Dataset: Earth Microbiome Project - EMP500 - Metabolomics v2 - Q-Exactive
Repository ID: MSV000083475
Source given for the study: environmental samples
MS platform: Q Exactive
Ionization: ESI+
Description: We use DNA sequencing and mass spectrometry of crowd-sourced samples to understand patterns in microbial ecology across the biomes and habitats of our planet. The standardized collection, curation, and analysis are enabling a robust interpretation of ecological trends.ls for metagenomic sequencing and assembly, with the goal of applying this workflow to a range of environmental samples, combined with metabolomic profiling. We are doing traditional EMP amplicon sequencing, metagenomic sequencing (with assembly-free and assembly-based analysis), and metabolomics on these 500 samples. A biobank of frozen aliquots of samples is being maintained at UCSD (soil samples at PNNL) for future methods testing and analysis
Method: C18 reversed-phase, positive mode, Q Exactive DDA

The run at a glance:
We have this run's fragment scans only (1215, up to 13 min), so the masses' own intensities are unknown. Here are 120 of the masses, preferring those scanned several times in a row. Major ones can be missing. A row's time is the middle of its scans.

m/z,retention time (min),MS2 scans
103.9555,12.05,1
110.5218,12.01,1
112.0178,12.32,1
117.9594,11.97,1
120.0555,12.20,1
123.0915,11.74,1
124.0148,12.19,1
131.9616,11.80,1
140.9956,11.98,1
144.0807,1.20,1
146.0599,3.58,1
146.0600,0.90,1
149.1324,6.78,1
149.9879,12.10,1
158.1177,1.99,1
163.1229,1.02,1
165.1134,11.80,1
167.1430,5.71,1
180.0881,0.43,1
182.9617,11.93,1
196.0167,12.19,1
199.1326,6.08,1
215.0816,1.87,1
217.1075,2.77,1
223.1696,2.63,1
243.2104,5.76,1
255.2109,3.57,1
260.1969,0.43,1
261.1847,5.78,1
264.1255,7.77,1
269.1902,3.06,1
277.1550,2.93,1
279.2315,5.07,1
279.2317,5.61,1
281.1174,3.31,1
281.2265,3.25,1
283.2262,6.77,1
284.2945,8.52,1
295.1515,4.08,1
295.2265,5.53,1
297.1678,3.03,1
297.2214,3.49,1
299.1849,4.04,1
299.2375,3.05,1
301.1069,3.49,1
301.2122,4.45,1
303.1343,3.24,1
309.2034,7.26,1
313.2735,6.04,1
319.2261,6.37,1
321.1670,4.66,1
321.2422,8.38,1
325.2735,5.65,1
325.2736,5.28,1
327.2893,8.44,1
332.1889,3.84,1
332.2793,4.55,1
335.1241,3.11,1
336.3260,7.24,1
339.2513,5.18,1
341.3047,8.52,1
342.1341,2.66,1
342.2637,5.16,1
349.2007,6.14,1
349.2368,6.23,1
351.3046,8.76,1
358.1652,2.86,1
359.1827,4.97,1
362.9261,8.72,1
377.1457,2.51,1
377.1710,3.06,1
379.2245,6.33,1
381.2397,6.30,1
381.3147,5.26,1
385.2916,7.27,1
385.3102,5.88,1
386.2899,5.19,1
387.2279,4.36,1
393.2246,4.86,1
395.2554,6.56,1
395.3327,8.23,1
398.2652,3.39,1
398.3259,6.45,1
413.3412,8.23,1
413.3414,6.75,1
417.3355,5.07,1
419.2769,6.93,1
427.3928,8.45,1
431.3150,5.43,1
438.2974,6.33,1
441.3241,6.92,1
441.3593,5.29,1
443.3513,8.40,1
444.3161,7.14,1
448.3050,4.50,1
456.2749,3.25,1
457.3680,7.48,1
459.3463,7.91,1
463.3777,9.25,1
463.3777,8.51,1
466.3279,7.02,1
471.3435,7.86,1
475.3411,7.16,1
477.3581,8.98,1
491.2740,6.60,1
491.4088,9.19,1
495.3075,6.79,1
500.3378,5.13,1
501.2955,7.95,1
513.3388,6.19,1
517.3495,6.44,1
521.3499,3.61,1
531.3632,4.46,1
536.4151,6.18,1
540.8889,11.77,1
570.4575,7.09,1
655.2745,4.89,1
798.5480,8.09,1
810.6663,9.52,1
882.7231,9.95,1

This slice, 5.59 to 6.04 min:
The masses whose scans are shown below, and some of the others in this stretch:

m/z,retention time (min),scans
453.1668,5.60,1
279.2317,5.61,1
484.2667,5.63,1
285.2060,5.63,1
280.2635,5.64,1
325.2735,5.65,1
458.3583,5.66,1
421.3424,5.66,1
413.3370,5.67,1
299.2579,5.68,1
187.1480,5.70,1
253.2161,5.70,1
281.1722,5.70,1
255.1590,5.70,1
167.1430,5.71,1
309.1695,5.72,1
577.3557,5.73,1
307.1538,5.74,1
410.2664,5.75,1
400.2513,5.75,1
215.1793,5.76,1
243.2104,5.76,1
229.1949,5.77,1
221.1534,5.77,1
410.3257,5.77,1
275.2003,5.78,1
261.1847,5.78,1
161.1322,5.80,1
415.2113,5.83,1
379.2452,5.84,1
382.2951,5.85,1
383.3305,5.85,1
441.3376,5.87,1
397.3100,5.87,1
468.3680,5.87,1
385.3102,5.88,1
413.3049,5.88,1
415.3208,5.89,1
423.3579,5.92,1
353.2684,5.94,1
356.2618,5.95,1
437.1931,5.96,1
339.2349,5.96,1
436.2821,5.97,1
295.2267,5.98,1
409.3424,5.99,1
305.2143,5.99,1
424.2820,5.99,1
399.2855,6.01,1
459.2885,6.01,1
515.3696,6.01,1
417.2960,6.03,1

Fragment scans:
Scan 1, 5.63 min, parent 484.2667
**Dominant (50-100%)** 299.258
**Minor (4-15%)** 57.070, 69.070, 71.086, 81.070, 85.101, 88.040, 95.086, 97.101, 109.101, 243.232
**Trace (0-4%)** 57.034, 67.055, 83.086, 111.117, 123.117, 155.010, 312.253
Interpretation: Composition C21H43NO9P+; not identified further. Likely class: Glycerophospholipids.
Assigned peaks:
57.070 = C4H9+
69.070 = C5H9+
71.086 = C5H11+
81.070 = C6H9+
85.101 = C6H13+
88.040 = C3H6NO2+
95.086 = C7H11+
97.101 = C7H13+
109.101 = C8H13+
243.232 = C15H31O2+
299.258 = C18H35O3+

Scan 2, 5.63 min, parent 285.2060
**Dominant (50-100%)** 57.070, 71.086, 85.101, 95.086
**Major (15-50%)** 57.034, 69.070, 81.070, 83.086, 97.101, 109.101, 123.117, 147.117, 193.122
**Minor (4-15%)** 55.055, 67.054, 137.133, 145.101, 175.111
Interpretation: Composition C16H29O4+; not identified further.
Assigned peaks:
55.055 = C4H7+
57.034 = C3H5O+
57.070 = C4H9+
67.054 = C5H7+
69.070 = C5H9+
71.086 = C5H11+
81.070 = C6H9+
83.086 = C6H11+
85.101 = C6H13+
95.086 = C7H11+
97.101 = C7H13+
109.101 = C8H13+
123.117 = C9H15+
137.133 = C10H17+
145.101 = C11H13+
147.117 = C11H15+

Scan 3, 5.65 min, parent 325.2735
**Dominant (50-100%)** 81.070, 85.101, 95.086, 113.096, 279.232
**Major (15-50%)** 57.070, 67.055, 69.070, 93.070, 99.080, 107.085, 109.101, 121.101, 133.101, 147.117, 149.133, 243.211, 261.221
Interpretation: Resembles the [M+H-H2O]+ spectrum of FA 18:1;O2 (m/z 297.2424); the precursor differs by +C2H4. Ion formula C20H37O3+. Most simply C2H4 more (chain two carbons longer, or two methyls), position undetermined. The link is tentative.
Assigned peaks:
57.070 = C4H9+
67.055 = C5H7+
69.070 = C5H9+
81.070 = C6H9+
85.101 = C6H13+
93.070 = C7H9+
95.086 = C7H11+
99.080 = C6H11O+
107.085 = C8H11+
109.101 = C8H13+
113.096 = C7H13O+
121.101 = C9H13+
133.101 = C10H13+
147.117 = C11H15+
149.133 = C11H17+
243.211 = C18H27+
261.221 = C18H29O+
279.232 = C18H31O2+ loss of C2H6O

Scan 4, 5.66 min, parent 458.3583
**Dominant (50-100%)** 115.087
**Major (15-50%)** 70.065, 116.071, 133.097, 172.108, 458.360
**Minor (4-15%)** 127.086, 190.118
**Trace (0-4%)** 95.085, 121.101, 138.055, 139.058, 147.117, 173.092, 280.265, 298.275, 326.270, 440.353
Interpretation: C24H48N3O5+; most likely C24H47N3O5 as [M+H]+. No structure assigned. Likely class: Carboxylic acids and derivatives.
Assigned peaks:
70.065 = C4H8N+
115.087 = C5H11N2O+
116.071 = C5H10NO2+
127.086 = C6H11N2O+
133.097 = C5H13N2O2+
172.108 = C7H14N3O2+
190.118 = C7H16N3O3+
458.360 = C24H48N3O5+ (precursor)
Possible structures for C24H47N3O5 [M+H]+ (probability):
CCCCCCCCCCCCCCC(O)CC(=O)NCC(=O)NC(CCCN)C(=O)O (in silico) (22%)
other (78%)

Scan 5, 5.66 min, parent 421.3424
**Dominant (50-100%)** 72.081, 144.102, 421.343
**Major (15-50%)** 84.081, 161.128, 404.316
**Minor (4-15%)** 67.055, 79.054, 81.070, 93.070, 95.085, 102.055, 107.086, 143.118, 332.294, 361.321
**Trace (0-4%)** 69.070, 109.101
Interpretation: Best ion formula, uncertain: C25H45N2O3+.
Assigned peaks:
67.055 = C5H7+
72.081 = C4H10N+
79.054 = C6H7+
81.070 = C6H9+
84.081 = C5H10N+
93.070 = C7H9+
95.085 = C7H11+
102.055 = C4H8NO2+
107.086 = C8H11+
143.118 = C7H15N2O+
144.102 = C7H14NO2+
161.128 = C7H17N2O2+
332.294 = C22H38NO+ loss of C3H7NO2
361.321 = C23H41N2O+ loss of C2H4O2
404.316 = C25H42NO3+ loss of NH3
421.343 = C25H45N2O3+ (precursor)

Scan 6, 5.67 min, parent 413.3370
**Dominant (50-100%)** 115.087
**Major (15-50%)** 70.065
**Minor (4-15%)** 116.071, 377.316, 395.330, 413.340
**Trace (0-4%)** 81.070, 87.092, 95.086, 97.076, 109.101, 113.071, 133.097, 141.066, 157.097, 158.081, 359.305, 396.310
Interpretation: C23H45N2O4+; most likely C23H44N2O4 as [M+H]+. No structure assigned. Likely class: Carboxylic acids and derivatives.
Assigned peaks:
70.065 = C4H8N+
115.087 = C5H11N2O+
116.071 = C5H10NO2+
377.316 = C23H41N2O2+ loss of 2 H2O
413.340 = C23H45N2O4+ (precursor)

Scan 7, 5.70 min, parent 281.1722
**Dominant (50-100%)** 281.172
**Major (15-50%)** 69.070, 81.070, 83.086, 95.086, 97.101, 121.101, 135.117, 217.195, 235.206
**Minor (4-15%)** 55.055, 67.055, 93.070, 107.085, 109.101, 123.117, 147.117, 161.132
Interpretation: Composition C14H26NaO4+; not identified further. Another ion of the same compound would help confirm this.
Assigned peaks:
55.055 = C4H7+
67.055 = C5H7+
69.070 = C5H9+
81.070 = C6H9+
83.086 = C6H11+
93.070 = C7H9+
95.086 = C7H11+
97.101 = C7H13+
107.085 = C8H11+
109.101 = C8H13+
121.101 = C9H13+
123.117 = C9H15+
135.117 = C10H15+
147.117 = C11H15+
161.132 = C12H17+
281.172 = C14H26NaO4+ (precursor)

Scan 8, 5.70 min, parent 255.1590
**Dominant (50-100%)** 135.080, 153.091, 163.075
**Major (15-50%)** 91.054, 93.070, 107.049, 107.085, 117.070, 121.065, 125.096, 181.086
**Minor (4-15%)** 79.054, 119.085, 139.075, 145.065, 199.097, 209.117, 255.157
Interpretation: C14H23O4+; most likely C14H22O4 as [M+H]+. No structure assigned.
Assigned peaks:
79.054 = C6H7+
91.054 = C7H7+
93.070 = C7H9+
107.049 = C7H7O+
107.085 = C8H11+
117.070 = C9H9+
119.085 = C9H11+
121.065 = C8H9O+
125.096 = C8H13O+
135.080 = C9H11O+
139.075 = C8H11O2+
153.091 = C9H13O2+
181.086 = C10H13O3+ loss of C4H10O
199.097 = C10H15O4+ loss of C4H8
209.117 = C12H17O3+ loss of C2H6O
255.157 = C14H23O4+ (precursor)

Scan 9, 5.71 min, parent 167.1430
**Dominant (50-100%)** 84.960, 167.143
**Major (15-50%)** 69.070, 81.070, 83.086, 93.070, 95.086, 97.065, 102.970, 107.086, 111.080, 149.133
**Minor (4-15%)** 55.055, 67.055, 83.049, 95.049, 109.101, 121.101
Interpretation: Composition C11H19O+; not identified further.
Assigned peaks:
55.055 = C4H7+
67.055 = C5H7+
69.070 = C5H9+ loss of C6H10O
81.070 = C6H9+ loss of C5H10O
83.049 = C5H7O+ loss of C6H12
83.086 = C6H11+ loss of C5H8O
93.070 = C7H9+ loss of C4H10O
95.049 = C6H7O+ loss of C5H12
95.086 = C7H11+ loss of C4H8O
97.065 = C6H9O+ loss of C5H10
107.086 = C8H11+ loss of C3H8O
109.101 = C8H13+ loss of C3H6O
111.080 = C7H11O+ loss of C4H8
121.101 = C9H13+ loss of C2H6O
149.133 = C11H17+ loss of H2O
167.143 = C11H19O+ (precursor)

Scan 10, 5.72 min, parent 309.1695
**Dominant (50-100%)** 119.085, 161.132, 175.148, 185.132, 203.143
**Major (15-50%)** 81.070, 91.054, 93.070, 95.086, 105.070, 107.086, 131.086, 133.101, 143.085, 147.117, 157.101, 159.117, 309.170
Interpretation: Composition C17H25O5+; not identified further.
Assigned peaks:
81.070 = C6H9+
91.054 = C7H7+
93.070 = C7H9+
95.086 = C7H11+
105.070 = C8H9+
107.086 = C8H11+
119.085 = C9H11+
131.086 = C10H11+
133.101 = C10H13+
143.085 = C11H11+
147.117 = C11H15+
157.101 = C12H13+
159.117 = C12H15+
161.132 = C12H17+
175.148 = C13H19+
185.132 = C14H17+
203.143 = C14H19O+
309.170 = C17H25O5+ (precursor)

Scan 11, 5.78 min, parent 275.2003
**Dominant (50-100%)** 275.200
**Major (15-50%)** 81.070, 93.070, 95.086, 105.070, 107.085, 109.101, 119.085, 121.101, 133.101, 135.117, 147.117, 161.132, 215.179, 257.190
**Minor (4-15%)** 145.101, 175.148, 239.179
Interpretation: Composition C18H27O2+; not identified further. Likely class: Fatty Acyls.
Assigned peaks:
81.070 = C6H9+
93.070 = C7H9+
95.086 = C7H11+
105.070 = C8H9+
107.085 = C8H11+
109.101 = C8H13+
119.085 = C9H11+
121.101 = C9H13+
133.101 = C10H13+
135.117 = C10H15+
145.101 = C11H13+
147.117 = C11H15+
161.132 = C12H17+
175.148 = C13H19+
215.179 = C16H23+ loss of C2H4O2
239.179 = C18H23+ loss of 2 H2O
257.190 = C18H25O+ loss of H2O
275.200 = C18H27O2+ (precursor)

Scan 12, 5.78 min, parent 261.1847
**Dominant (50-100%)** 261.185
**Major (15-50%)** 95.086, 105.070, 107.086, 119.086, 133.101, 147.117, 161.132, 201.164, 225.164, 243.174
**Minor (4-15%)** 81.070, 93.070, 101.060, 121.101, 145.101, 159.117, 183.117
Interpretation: Composition C17H25O2+; not identified further.
Assigned peaks:
81.070 = C6H9+
93.070 = C7H9+
95.086 = C7H11+
101.060 = C5H9O2+
105.070 = C8H9+
107.086 = C8H11+
119.086 = C9H11+
121.101 = C9H13+
133.101 = C10H13+
145.101 = C11H13+
147.117 = C11H15+
159.117 = C12H15+
161.132 = C12H17+
183.117 = C14H15+
201.164 = C15H21+ loss of C2H4O2
225.164 = C17H21+ loss of 2 H2O
243.174 = C17H23O+ loss of H2O
261.185 = C17H25O2+ (precursor)

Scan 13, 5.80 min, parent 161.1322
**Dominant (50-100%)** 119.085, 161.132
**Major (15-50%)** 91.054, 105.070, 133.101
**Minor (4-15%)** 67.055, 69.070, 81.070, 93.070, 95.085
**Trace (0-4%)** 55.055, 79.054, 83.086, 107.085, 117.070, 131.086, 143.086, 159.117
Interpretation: Composition C12H17+; not identified further.
Assigned peaks:
55.055 = C4H7+
67.055 = C5H7+ loss of C7H10
69.070 = C5H9+ loss of C7H8
79.054 = C6H7+ loss of C6H10
81.070 = C6H9+ loss of C6H8
91.054 = C7H7+ loss of C5H10
93.070 = C7H9+ loss of C5H8
95.085 = C7H11+ loss of C5H6
105.070 = C8H9+ loss of C4H8
107.085 = C8H11+ loss of C4H6
119.085 = C9H11+ loss of C3H6
133.101 = C10H13+ loss of C2H4
161.132 = C12H17+ (precursor)

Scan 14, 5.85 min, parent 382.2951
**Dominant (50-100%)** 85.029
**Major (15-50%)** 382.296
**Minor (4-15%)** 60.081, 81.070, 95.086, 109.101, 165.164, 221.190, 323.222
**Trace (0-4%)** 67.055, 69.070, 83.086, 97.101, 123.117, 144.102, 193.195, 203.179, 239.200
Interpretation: CAR 15:2, C22H39NO4, [M+H]+; acylcarnitine by its class-specific fragments.
Assigned peaks:
60.081 = C3H10N+
81.070 = C6H9+
85.029 = C4H5O2+
95.086 = C7H11+
109.101 = C8H13+
165.164 = C12H21+
221.190 = C15H25O+
323.222 = C19H31O4+ loss of C3H9N
382.296 = C22H40NO4+ (precursor)

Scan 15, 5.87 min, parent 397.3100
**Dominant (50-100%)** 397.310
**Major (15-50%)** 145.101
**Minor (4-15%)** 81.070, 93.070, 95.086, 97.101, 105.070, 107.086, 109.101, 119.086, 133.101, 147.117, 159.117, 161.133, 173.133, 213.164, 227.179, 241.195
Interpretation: Composition C27H41O2+; not identified further.
Assigned peaks:
81.070 = C6H9+
93.070 = C7H9+
95.086 = C7H11+
97.101 = C7H13+
105.070 = C8H9+
107.086 = C8H11+
109.101 = C8H13+
119.086 = C9H11+
133.101 = C10H13+
145.101 = C11H13+
147.117 = C11H15+
159.117 = C12H15+
161.133 = C12H17+
173.133 = C13H17+
213.164 = C16H21+
227.179 = C17H23+
241.195 = C18H25+
397.310 = C27H41O2+ (precursor)

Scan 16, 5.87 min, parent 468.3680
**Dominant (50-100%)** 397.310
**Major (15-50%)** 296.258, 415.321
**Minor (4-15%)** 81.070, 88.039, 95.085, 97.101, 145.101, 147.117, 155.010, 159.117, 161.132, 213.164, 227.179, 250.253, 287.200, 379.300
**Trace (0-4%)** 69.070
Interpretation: Composition C27H50NO5+; not identified further. Likely class: Steroids and steroid derivatives.
Assigned peaks:
81.070 = C6H9+
95.085 = C7H11+
97.101 = C7H13+
145.101 = C11H13+
147.117 = C11H15+
159.117 = C12H15+
161.132 = C12H17+
213.164 = C16H21+
227.179 = C17H23+
250.253 = C17H32N+
296.258 = C18H34NO2+
379.300 = C27H39O+
397.310 = C27H41O2+
415.321 = C27H43O3+ loss of 2 H2O + NH3

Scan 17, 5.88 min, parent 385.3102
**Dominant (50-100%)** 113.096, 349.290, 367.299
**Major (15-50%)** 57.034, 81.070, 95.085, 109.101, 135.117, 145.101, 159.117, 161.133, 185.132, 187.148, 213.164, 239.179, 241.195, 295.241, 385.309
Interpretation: Composition C26H41O2+; not identified further. Likely class: Steroids and steroid derivatives.
Assigned peaks:
57.034 = C3H5O+
81.070 = C6H9+
95.085 = C7H11+
109.101 = C8H13+
113.096 = C7H13O+
135.117 = C10H15+
145.101 = C11H13+
159.117 = C12H15+
161.133 = C12H17+
185.132 = C14H17+
187.148 = C14H19+
213.164 = C16H21+
239.179 = C18H23+
241.195 = C18H25+
295.241 = C22H31+ loss of C4H10O2
349.290 = C26H37+ loss of 2 H2O
367.299 = C26H39O+ loss of H2O
385.309 = C26H41O2+ (precursor)

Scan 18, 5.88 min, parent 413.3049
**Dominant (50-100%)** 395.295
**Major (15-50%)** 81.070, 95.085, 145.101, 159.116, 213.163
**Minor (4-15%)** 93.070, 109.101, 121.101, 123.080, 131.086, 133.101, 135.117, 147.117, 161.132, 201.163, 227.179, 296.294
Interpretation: Composition C27H41O3+; not identified further. Likely class: Steroids and steroid derivatives.
Assigned peaks:
81.070 = C6H9+
93.070 = C7H9+
95.085 = C7H11+
109.101 = C8H13+
121.101 = C9H13+
123.080 = C8H11O+
131.086 = C10H11+
133.101 = C10H13+
135.117 = C10H15+
145.101 = C11H13+
147.117 = C11H15+
159.116 = C12H15+
161.132 = C12H17+
201.163 = C15H21+
213.163 = C16H21+
227.179 = C17H23+
395.295 = C27H39O2+ loss of H2O

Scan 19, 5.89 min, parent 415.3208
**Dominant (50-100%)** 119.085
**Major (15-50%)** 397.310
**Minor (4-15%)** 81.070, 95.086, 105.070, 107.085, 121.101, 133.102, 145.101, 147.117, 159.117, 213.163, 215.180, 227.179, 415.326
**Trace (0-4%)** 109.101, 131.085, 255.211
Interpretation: Composition C27H43O3+; not identified further. Likely class: Steroids and steroid derivatives.
Assigned peaks:
81.070 = C6H9+
95.086 = C7H11+
105.070 = C8H9+
107.085 = C8H11+
119.085 = C9H11+
121.101 = C9H13+
133.102 = C10H13+
145.101 = C11H13+
147.117 = C11H15+
159.117 = C12H15+
213.163 = C16H21+
215.180 = C16H23+
227.179 = C17H23+
397.310 = C27H41O2+ loss of H2O

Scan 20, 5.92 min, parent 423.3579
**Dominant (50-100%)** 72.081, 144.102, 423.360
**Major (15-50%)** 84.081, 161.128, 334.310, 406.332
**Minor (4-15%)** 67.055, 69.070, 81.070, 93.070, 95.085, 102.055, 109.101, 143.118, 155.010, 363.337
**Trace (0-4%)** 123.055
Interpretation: C25H47N2O3+; most likely C25H46N2O3 as [M+H]+. No structure assigned.
Assigned peaks:
67.055 = C5H7+
69.070 = C5H9+
72.081 = C4H10N+
81.070 = C6H9+
84.081 = C5H10N+
93.070 = C7H9+
95.085 = C7H11+
102.055 = C4H8NO2+
109.101 = C8H13+
123.055 = C6H7N2O+
143.118 = C7H15N2O+
144.102 = C7H14NO2+
161.128 = C7H17N2O2+
334.310 = C22H40NO+ loss of C3H7NO2
363.337 = C23H43N2O+ loss of C2H4O2
406.332 = C25H44NO3+ loss of NH3
423.360 = C25H47N2O3+ (precursor)

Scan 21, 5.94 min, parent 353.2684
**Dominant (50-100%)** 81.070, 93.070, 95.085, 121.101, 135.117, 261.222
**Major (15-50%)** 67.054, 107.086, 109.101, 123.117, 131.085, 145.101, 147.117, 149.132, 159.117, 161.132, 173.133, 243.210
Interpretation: C21H36O4, seen as [M+H]+: MG 18:3. Belongs to monoacylglycerol.
Assigned peaks:
67.054 = C5H7+
81.070 = C6H9+
93.070 = C7H9+
95.085 = C7H11+
107.086 = C8H11+
109.101 = C8H13+
121.101 = C9H13+
123.117 = C9H15+
131.085 = C10H11+
135.117 = C10H15+
145.101 = C11H13+
147.117 = C11H15+
149.132 = C11H17+
159.117 = C12H15+
161.132 = C12H17+
173.133 = C13H17+
243.210 = C18H27+
261.222 = C18H29O+ loss of C3H8O3

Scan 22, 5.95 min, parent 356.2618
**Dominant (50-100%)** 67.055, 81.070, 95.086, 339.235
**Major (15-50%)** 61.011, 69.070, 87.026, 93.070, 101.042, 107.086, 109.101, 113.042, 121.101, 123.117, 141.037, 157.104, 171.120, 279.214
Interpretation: Level 4: C20H37NO2S | [M+H]+.
Assigned peaks:
61.011 = C2H5S+
67.055 = C5H7+
69.070 = C5H9+
81.070 = C6H9+
87.026 = C4H7S+
93.070 = C7H9+
95.086 = C7H11+
101.042 = C5H9S+
107.086 = C8H11+
109.101 = C8H13+
113.042 = C6H9S+
121.101 = C9H13+
123.117 = C9H15+
141.037 = C7H9OS+
157.104 = C9H17S+
171.120 = C10H19S+
279.214 = C18H31S+ loss of C2H7NO2
339.235 = C20H35O2S+ loss of NH3

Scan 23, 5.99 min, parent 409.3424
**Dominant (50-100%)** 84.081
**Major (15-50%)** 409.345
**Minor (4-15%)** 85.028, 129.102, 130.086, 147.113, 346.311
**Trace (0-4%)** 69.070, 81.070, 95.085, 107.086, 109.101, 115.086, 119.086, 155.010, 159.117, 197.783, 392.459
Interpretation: C24H45N2O3+; most likely C24H44N2O3 as [M+H]+. No structure assigned. Likely class: Carboxylic acids and derivatives.
Assigned peaks:
84.081 = C5H10N+
85.028 = C4H5O2+
129.102 = C6H13N2O+
130.086 = C6H12NO2+
147.113 = C6H15N2O2+
346.311 = C23H40NO+ loss of CH5NO2
409.345 = C24H45N2O3+ (precursor)

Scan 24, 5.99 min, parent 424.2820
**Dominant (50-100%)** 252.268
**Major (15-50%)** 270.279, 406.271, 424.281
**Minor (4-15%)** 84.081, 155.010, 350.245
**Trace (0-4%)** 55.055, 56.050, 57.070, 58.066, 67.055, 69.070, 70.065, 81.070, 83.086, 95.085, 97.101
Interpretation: Level 3: related to LPE O-16:1, with -CH2 (-14.0157 Da). So [M+H]+ of C20H42NO6P. Reads as one CH2 fewer (demethylated form or lower homolog).
Assigned peaks:
67.055 = C5H7+
69.070 = C5H9+
70.065 = C4H8N+
81.070 = C6H9+
83.086 = C6H11+
84.081 = C5H10N+
95.085 = C7H11+
97.101 = C7H13+
155.010 = C3H8O5P+
252.268 = C17H34N+
270.279 = C17H36NO+
350.245 = C17H37NO4P+ loss of C3H6O2
406.271 = C20H41NO5P+ loss of H2O
424.281 = C20H43NO6P+ (precursor)

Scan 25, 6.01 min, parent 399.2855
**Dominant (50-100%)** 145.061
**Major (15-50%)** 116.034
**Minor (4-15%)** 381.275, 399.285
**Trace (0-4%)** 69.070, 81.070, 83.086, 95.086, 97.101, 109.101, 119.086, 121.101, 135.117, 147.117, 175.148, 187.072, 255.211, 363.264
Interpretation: Composition C21H39N2O5+; not identified further. Likely class: Carboxylic acids and derivatives.
Assigned peaks:
116.034 = C4H6NO3+
145.061 = C5H9N2O3+
381.275 = C21H37N2O4+ loss of H2O
399.285 = C21H39N2O5+ (precursor)

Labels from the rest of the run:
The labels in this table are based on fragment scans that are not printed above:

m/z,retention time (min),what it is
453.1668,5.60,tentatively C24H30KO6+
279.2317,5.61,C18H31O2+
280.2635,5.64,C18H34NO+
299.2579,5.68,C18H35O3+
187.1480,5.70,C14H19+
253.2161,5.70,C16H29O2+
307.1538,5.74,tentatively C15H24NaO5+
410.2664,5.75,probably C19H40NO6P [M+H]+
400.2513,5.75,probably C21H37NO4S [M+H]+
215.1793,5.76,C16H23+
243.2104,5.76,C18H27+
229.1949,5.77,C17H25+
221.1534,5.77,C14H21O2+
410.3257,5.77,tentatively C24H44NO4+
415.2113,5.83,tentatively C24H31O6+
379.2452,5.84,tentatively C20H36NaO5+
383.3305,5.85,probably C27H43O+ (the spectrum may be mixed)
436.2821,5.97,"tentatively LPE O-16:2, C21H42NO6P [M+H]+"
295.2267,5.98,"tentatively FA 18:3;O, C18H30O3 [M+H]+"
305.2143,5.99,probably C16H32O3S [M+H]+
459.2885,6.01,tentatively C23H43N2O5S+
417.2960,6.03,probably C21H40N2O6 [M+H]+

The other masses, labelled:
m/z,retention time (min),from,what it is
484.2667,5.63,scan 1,C21H43NO9P+
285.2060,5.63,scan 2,C16H29O4+
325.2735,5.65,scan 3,C20H37O3+
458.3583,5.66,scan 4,probably C24H47N3O5 [M+H]+
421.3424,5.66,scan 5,tentatively C25H45N2O3+
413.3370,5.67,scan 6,probably C23H44N2O4 [M+H]+
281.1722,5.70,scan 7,probably C14H26NaO4+
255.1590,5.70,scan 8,probably C14H22O4 [M+H]+
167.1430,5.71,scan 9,C11H19O+
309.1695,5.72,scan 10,C17H25O5+
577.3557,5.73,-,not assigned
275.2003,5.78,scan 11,C18H27O2+
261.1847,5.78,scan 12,C17H25O2+
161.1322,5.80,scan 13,C12H17+
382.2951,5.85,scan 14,"CAR 15:2, C22H39NO4 [M+H]+"
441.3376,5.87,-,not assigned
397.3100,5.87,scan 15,C27H41O2+
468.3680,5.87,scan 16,C27H50NO5+
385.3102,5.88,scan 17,C26H41O2+
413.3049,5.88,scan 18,C27H41O3+
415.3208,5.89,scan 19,C27H43O3+
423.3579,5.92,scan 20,probably C25H46N2O3 [M+H]+
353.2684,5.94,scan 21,"putatively MG 18:3, C21H36O4 [M+H]+"
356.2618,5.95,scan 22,probably C20H37NO2S [M+H]+
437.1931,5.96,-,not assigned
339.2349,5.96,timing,probably [M+H-NH3]+ of the molecule that gives 356.2618 (C20H37NO2S)
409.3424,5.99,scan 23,probably C24H44N2O3 [M+H]+
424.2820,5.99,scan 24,probably C20H42NO6P [M+H]+
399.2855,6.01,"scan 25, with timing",probably [M+H-H2O]+ of the molecule that gives 417.2960 (C21H40N2O6)
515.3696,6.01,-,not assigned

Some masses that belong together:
- At 5.95 min, 2 masses probably come from one molecule, C20H37NO2S: 356.2618 [M+H]+ and 339.2349 [M+H-NH3]+.
- At 6.03 min, 2 masses probably come from one molecule, C21H40N2O6: 417.2960 [M+H]+ and 399.2855 [M+H-H2O]+.